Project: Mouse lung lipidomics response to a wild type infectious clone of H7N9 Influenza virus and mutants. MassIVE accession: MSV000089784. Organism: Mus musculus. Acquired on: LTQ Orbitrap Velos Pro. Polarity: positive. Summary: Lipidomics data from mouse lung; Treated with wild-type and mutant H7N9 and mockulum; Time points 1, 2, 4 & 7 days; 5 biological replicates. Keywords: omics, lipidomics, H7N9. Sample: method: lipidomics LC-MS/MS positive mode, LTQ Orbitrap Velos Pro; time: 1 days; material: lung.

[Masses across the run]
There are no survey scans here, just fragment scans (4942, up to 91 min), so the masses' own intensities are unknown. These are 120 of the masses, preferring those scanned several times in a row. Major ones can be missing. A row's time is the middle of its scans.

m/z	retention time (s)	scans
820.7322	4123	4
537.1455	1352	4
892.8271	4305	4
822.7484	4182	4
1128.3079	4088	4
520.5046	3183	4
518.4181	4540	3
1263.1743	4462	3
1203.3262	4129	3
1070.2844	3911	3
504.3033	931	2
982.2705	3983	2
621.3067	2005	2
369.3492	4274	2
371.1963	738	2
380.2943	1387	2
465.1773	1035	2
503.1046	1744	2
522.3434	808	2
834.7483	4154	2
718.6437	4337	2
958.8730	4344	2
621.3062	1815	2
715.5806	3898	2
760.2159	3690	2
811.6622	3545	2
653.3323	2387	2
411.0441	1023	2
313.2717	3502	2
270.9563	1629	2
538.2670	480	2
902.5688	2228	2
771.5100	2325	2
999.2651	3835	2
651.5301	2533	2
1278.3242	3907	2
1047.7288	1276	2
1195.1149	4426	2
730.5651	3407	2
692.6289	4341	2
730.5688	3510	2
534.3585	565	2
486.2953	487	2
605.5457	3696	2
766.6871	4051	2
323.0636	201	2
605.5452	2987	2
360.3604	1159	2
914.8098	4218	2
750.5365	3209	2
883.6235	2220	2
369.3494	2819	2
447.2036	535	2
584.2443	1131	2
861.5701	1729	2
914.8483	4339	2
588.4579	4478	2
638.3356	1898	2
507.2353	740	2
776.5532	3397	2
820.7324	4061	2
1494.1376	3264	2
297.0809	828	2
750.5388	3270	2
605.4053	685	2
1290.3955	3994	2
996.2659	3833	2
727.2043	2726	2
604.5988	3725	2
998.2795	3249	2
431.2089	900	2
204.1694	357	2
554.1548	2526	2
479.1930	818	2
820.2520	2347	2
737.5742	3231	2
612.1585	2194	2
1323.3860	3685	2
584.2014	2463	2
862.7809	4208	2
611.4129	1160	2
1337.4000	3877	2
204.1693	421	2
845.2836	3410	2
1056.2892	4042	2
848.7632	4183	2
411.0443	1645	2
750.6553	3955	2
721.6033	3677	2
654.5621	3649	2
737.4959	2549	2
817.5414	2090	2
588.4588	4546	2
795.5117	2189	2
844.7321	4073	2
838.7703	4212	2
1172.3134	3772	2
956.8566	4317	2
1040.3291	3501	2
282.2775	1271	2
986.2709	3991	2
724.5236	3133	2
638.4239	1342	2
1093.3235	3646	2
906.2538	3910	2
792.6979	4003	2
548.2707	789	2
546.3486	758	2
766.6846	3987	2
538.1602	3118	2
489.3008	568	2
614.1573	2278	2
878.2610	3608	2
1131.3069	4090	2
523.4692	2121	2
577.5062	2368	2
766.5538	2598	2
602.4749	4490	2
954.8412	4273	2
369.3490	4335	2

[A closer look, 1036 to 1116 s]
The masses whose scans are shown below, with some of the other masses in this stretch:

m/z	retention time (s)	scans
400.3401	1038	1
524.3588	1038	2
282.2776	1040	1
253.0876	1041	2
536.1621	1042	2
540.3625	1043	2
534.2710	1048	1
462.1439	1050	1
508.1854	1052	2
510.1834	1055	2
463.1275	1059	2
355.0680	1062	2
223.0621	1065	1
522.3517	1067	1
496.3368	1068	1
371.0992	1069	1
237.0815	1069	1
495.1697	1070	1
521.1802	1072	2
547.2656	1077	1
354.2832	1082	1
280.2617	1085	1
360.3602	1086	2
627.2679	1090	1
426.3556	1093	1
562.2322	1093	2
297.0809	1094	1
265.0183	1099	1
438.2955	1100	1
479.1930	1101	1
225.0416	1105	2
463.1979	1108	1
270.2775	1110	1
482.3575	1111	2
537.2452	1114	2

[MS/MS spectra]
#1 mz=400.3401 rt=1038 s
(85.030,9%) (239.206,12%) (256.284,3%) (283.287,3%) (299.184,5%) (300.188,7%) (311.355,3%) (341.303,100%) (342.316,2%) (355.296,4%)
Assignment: Ion formula probably C23H46NO4+. This scan alone may not settle the call.
Peak assignments: m/z 341.303 C21H41O3+ (C2H5NO lost)

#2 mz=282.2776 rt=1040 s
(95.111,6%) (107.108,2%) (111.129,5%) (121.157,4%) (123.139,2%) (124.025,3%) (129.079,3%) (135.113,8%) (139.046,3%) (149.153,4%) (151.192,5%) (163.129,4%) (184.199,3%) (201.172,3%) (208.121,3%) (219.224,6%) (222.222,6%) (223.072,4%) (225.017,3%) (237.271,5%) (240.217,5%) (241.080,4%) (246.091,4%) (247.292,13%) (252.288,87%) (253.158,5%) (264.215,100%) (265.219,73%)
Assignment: Ion formula probably C18H36NO+. Some main peaks are unassigned, so the spectrum may be mixed.

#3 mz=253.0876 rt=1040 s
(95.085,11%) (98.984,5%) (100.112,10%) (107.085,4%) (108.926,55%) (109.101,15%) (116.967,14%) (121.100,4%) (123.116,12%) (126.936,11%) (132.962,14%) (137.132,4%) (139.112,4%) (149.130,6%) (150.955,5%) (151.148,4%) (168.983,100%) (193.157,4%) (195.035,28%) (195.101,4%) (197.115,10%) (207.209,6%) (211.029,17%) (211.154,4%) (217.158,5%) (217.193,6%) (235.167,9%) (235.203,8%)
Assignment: Fragments with one fitting formula: 123.116 C9H15+, 109.101 C8H13+, 95.085 C7H11+.

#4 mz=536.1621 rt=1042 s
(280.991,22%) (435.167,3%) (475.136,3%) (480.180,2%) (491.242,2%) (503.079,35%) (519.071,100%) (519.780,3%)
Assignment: Likely siloxane background ion. This scan alone may not settle the call.

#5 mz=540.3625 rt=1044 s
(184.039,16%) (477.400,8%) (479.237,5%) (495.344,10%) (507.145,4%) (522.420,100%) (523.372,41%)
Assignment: Composition C26H55NO8P+; not identified further. This scan alone may not settle the call. Some main peaks are unassigned, so the spectrum may be mixed.

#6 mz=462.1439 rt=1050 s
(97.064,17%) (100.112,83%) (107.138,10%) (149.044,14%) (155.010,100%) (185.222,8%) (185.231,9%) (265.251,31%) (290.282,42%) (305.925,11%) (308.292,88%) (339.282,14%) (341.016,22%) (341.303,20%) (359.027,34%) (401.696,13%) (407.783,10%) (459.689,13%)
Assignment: Fragments with one fitting formula: 149.044 C5H9O5+, 100.112 C6H14N+, 97.064 C6H9O+.

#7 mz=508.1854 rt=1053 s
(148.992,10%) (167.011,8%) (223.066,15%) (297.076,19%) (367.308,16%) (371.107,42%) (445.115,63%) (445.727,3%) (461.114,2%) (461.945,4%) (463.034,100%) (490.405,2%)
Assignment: Likely siloxane background ion. This scan alone may not settle the call.

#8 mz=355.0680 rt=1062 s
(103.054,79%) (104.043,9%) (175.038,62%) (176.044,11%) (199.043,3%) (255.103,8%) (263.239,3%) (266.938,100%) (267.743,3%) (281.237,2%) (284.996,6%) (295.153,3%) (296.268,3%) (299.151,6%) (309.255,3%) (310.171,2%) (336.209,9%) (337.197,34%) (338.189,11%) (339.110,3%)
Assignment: Likely siloxane background ion. This scan alone may not settle the call.

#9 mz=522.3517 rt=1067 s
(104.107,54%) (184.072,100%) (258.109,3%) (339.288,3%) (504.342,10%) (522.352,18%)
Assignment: lysophosphatidylcholine; LPC 18:1; C26H52NO7P; [M+H]+.
Peak assignments: m/z 522.352 precursor | m/z 504.342 C26H51NO6P+ (H2O lost) | m/z 184.072 C5H15NO4P+ | m/z 104.107 C5H14NO+

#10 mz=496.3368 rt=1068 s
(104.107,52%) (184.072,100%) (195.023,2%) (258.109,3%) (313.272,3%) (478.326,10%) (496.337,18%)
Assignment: [M+H]+ of LPC 16:0, C24H50NO7P (rule-based lipid annotation).
Peak assignments: m/z 496.337 precursor | m/z 478.326 C24H49NO6P+ (H2O lost) | m/z 184.072 C5H15NO4P+ | m/z 104.107 C5H14NO+

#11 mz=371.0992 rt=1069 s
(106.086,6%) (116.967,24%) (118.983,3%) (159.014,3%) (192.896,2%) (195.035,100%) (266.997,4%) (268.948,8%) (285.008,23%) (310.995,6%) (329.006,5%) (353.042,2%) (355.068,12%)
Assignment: Likely siloxane background ion. This scan alone may not settle the call.

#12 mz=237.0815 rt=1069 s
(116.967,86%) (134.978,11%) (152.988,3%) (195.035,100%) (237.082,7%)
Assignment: Likely inorganic or metal-containing ion.

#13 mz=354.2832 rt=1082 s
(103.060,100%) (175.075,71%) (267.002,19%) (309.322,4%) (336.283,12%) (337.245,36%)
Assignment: No annotation.

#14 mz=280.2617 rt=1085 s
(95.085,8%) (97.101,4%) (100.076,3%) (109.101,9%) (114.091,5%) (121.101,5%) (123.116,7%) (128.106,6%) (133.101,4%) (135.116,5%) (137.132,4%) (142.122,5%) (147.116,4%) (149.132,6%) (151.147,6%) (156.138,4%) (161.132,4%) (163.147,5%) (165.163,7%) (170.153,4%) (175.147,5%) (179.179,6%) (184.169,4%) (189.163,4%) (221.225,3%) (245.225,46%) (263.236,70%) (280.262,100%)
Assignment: Composition C18H34NO+; not identified further. Likely class: Fatty Acyls.
Peak assignments: m/z 280.262 precursor | m/z 263.236 C18H31O+ (NH3 lost) | m/z 245.225 C18H29+ (H2O + NH3 lost) | m/z 184.169 C11H22NO+ (C7H12 lost) | m/z 179.179 C13H23+ | m/z 170.153 C10H20NO+ | m/z 165.163 C12H21+ | m/z 163.147 C12H19+ | m/z 156.138 C9H18NO+ | m/z 151.147 C11H19+ | m/z 149.132 C11H17+ | m/z 147.116 C11H15+ | m/z 142.122 C8H16NO+ | m/z 137.132 C10H17+ | m/z 135.116 C10H15+ | m/z 133.101 C10H13+ | m/z 128.106 C7H14NO+ | m/z 123.116 C9H15+ | m/z 121.101 C9H13+ | m/z 114.091 C6H12NO+ | m/z 109.101 C8H13+ | m/z 97.101 C7H13+ | m/z 95.085 C7H11+

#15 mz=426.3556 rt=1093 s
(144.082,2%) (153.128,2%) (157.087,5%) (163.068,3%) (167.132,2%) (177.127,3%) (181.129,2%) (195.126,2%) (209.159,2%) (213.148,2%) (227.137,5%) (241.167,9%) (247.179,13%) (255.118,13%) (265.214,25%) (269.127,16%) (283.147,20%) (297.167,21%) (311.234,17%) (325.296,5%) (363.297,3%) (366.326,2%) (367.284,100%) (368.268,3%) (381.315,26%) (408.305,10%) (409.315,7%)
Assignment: Ion formula probably C25H48NO4+.

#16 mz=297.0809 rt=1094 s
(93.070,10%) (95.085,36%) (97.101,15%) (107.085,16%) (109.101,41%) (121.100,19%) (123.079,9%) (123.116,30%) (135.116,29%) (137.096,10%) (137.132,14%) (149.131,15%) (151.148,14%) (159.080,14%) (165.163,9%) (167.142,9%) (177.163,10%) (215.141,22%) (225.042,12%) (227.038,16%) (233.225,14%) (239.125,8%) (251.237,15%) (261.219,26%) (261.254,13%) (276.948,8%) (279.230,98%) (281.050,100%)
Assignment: Fragments with one fitting formula: 95.085 C7H11+, 93.070 C7H9+.

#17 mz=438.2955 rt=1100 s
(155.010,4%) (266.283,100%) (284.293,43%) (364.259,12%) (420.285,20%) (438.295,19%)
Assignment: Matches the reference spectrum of LPE O-16:1: C21H44NO6P, ion [M+H]+.
Peak assignments: m/z 438.295 precursor | m/z 420.285 C21H43NO5P+ (H2O lost) | m/z 364.259 C18H39NO4P+ (C3H6O2 lost) | m/z 284.293 C18H38NO+ | m/z 266.283 C18H36N+ | m/z 155.010 C3H8O5P+

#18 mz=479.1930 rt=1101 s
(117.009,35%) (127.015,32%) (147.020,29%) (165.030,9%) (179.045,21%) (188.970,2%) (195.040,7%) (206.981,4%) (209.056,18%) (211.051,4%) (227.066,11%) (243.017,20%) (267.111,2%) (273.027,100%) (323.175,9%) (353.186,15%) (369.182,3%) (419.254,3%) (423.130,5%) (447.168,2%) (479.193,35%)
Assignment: Ion C21H37O8P2+, likely [M+H]+ of C21H36O8P2; structure open.
Peak assignments: m/z 479.193 precursor | m/z 423.130 C17H29O8P2+ (C4H8 lost) | m/z 353.186 C19H30O4P+ | m/z 323.175 C18H28O3P+ | m/z 273.027 C7H15O7P2+ | m/z 243.017 C6H13O6P2+ | m/z 211.051 C10H12O3P+ | m/z 209.056 C7H14O5P+ | m/z 206.981 C2H9O7P2+ | m/z 195.040 C6H12O5P+ | m/z 179.045 C6H12O4P+ | m/z 165.030 C5H10O4P+ | m/z 147.020 C5H8O3P+ | m/z 127.015 C2H8O4P+
Ranked candidates for C21H36O8P2 [M+H]+: COP(=O)(OC)OCC1(CO)COP(Oc2ccc(C(C)(C)C)cc2C(C)(C)C)OC1 (in silico): 0.13 | something else: 0.87

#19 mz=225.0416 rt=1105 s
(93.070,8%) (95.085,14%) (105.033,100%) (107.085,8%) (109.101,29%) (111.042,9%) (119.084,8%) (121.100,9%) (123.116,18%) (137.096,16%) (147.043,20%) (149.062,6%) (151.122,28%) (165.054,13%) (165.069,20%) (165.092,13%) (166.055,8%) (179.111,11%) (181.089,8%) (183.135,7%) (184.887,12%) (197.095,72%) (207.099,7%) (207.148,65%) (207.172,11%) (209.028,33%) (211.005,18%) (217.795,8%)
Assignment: Fragments with one fitting formula: 93.070 C7H9+.

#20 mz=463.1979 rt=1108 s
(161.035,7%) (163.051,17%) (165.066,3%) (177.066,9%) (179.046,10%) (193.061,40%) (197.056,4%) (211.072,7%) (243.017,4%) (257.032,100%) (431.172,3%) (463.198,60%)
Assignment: Ranked ion formulas (unconfirmed): C21H37O7P2+, score 0.29.

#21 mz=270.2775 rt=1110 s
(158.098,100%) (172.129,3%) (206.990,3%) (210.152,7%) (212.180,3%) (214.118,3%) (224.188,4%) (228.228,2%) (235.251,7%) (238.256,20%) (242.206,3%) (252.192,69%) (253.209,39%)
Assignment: Ion formula probably C17H36NO+. Some main peaks are unassigned, so the spectrum may be mixed.

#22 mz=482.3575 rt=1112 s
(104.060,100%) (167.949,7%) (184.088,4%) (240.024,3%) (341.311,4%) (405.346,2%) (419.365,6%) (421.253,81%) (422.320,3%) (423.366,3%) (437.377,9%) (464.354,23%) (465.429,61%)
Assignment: Composition C24H53NO6P+; not identified further. This scan alone may not settle the call.

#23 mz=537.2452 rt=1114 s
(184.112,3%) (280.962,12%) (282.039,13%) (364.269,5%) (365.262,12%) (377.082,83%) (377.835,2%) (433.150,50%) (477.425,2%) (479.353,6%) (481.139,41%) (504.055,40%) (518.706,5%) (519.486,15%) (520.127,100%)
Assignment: Likely siloxane background ion. This scan alone may not settle the call.

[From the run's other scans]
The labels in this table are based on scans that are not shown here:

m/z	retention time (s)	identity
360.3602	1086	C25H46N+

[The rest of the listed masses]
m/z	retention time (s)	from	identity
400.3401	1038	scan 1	tentatively C23H46NO4+
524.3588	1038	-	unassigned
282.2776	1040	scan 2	tentatively C18H36NO+ (the spectrum may be mixed)
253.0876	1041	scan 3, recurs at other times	unassigned (perhaps background, or a peak's tail)
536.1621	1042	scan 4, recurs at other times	probably a siloxane background ion (perhaps background, or a peak's tail)
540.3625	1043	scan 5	probably C26H55NO8P+ (the spectrum may be mixed)
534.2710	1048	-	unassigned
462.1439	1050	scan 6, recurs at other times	unassigned (perhaps background, or a peak's tail)
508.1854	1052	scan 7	probably a siloxane background ion
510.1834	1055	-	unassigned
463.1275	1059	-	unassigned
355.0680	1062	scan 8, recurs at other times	probably a siloxane background ion (perhaps background, or a peak's tail)
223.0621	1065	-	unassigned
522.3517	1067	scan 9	LPC 18:1, C26H52NO7P [M+H]+
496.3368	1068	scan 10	LPC 16:0, C24H50NO7P [M+H]+
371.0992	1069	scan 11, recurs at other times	probably a siloxane background ion (perhaps background, or a peak's tail)
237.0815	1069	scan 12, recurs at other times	probably an inorganic or metal-containing ion (perhaps background, or a peak's tail)
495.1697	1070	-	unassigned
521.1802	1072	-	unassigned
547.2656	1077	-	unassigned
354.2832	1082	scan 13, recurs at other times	unassigned (perhaps background, or a peak's tail)
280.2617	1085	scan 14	C18H34NO+
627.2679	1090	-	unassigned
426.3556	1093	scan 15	tentatively C25H48NO4+
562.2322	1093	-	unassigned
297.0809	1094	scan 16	unassigned
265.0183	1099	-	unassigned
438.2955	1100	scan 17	putatively LPE O-16:1, C21H44NO6P [M+H]+
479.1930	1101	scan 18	probably C21H36O8P2 [M+H]+
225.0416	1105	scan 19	unassigned
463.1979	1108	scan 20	unassigned
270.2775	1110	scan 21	tentatively C17H36NO+ (the spectrum may be mixed)
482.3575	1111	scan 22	probably C24H53NO6P+
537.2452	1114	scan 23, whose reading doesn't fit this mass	unassigned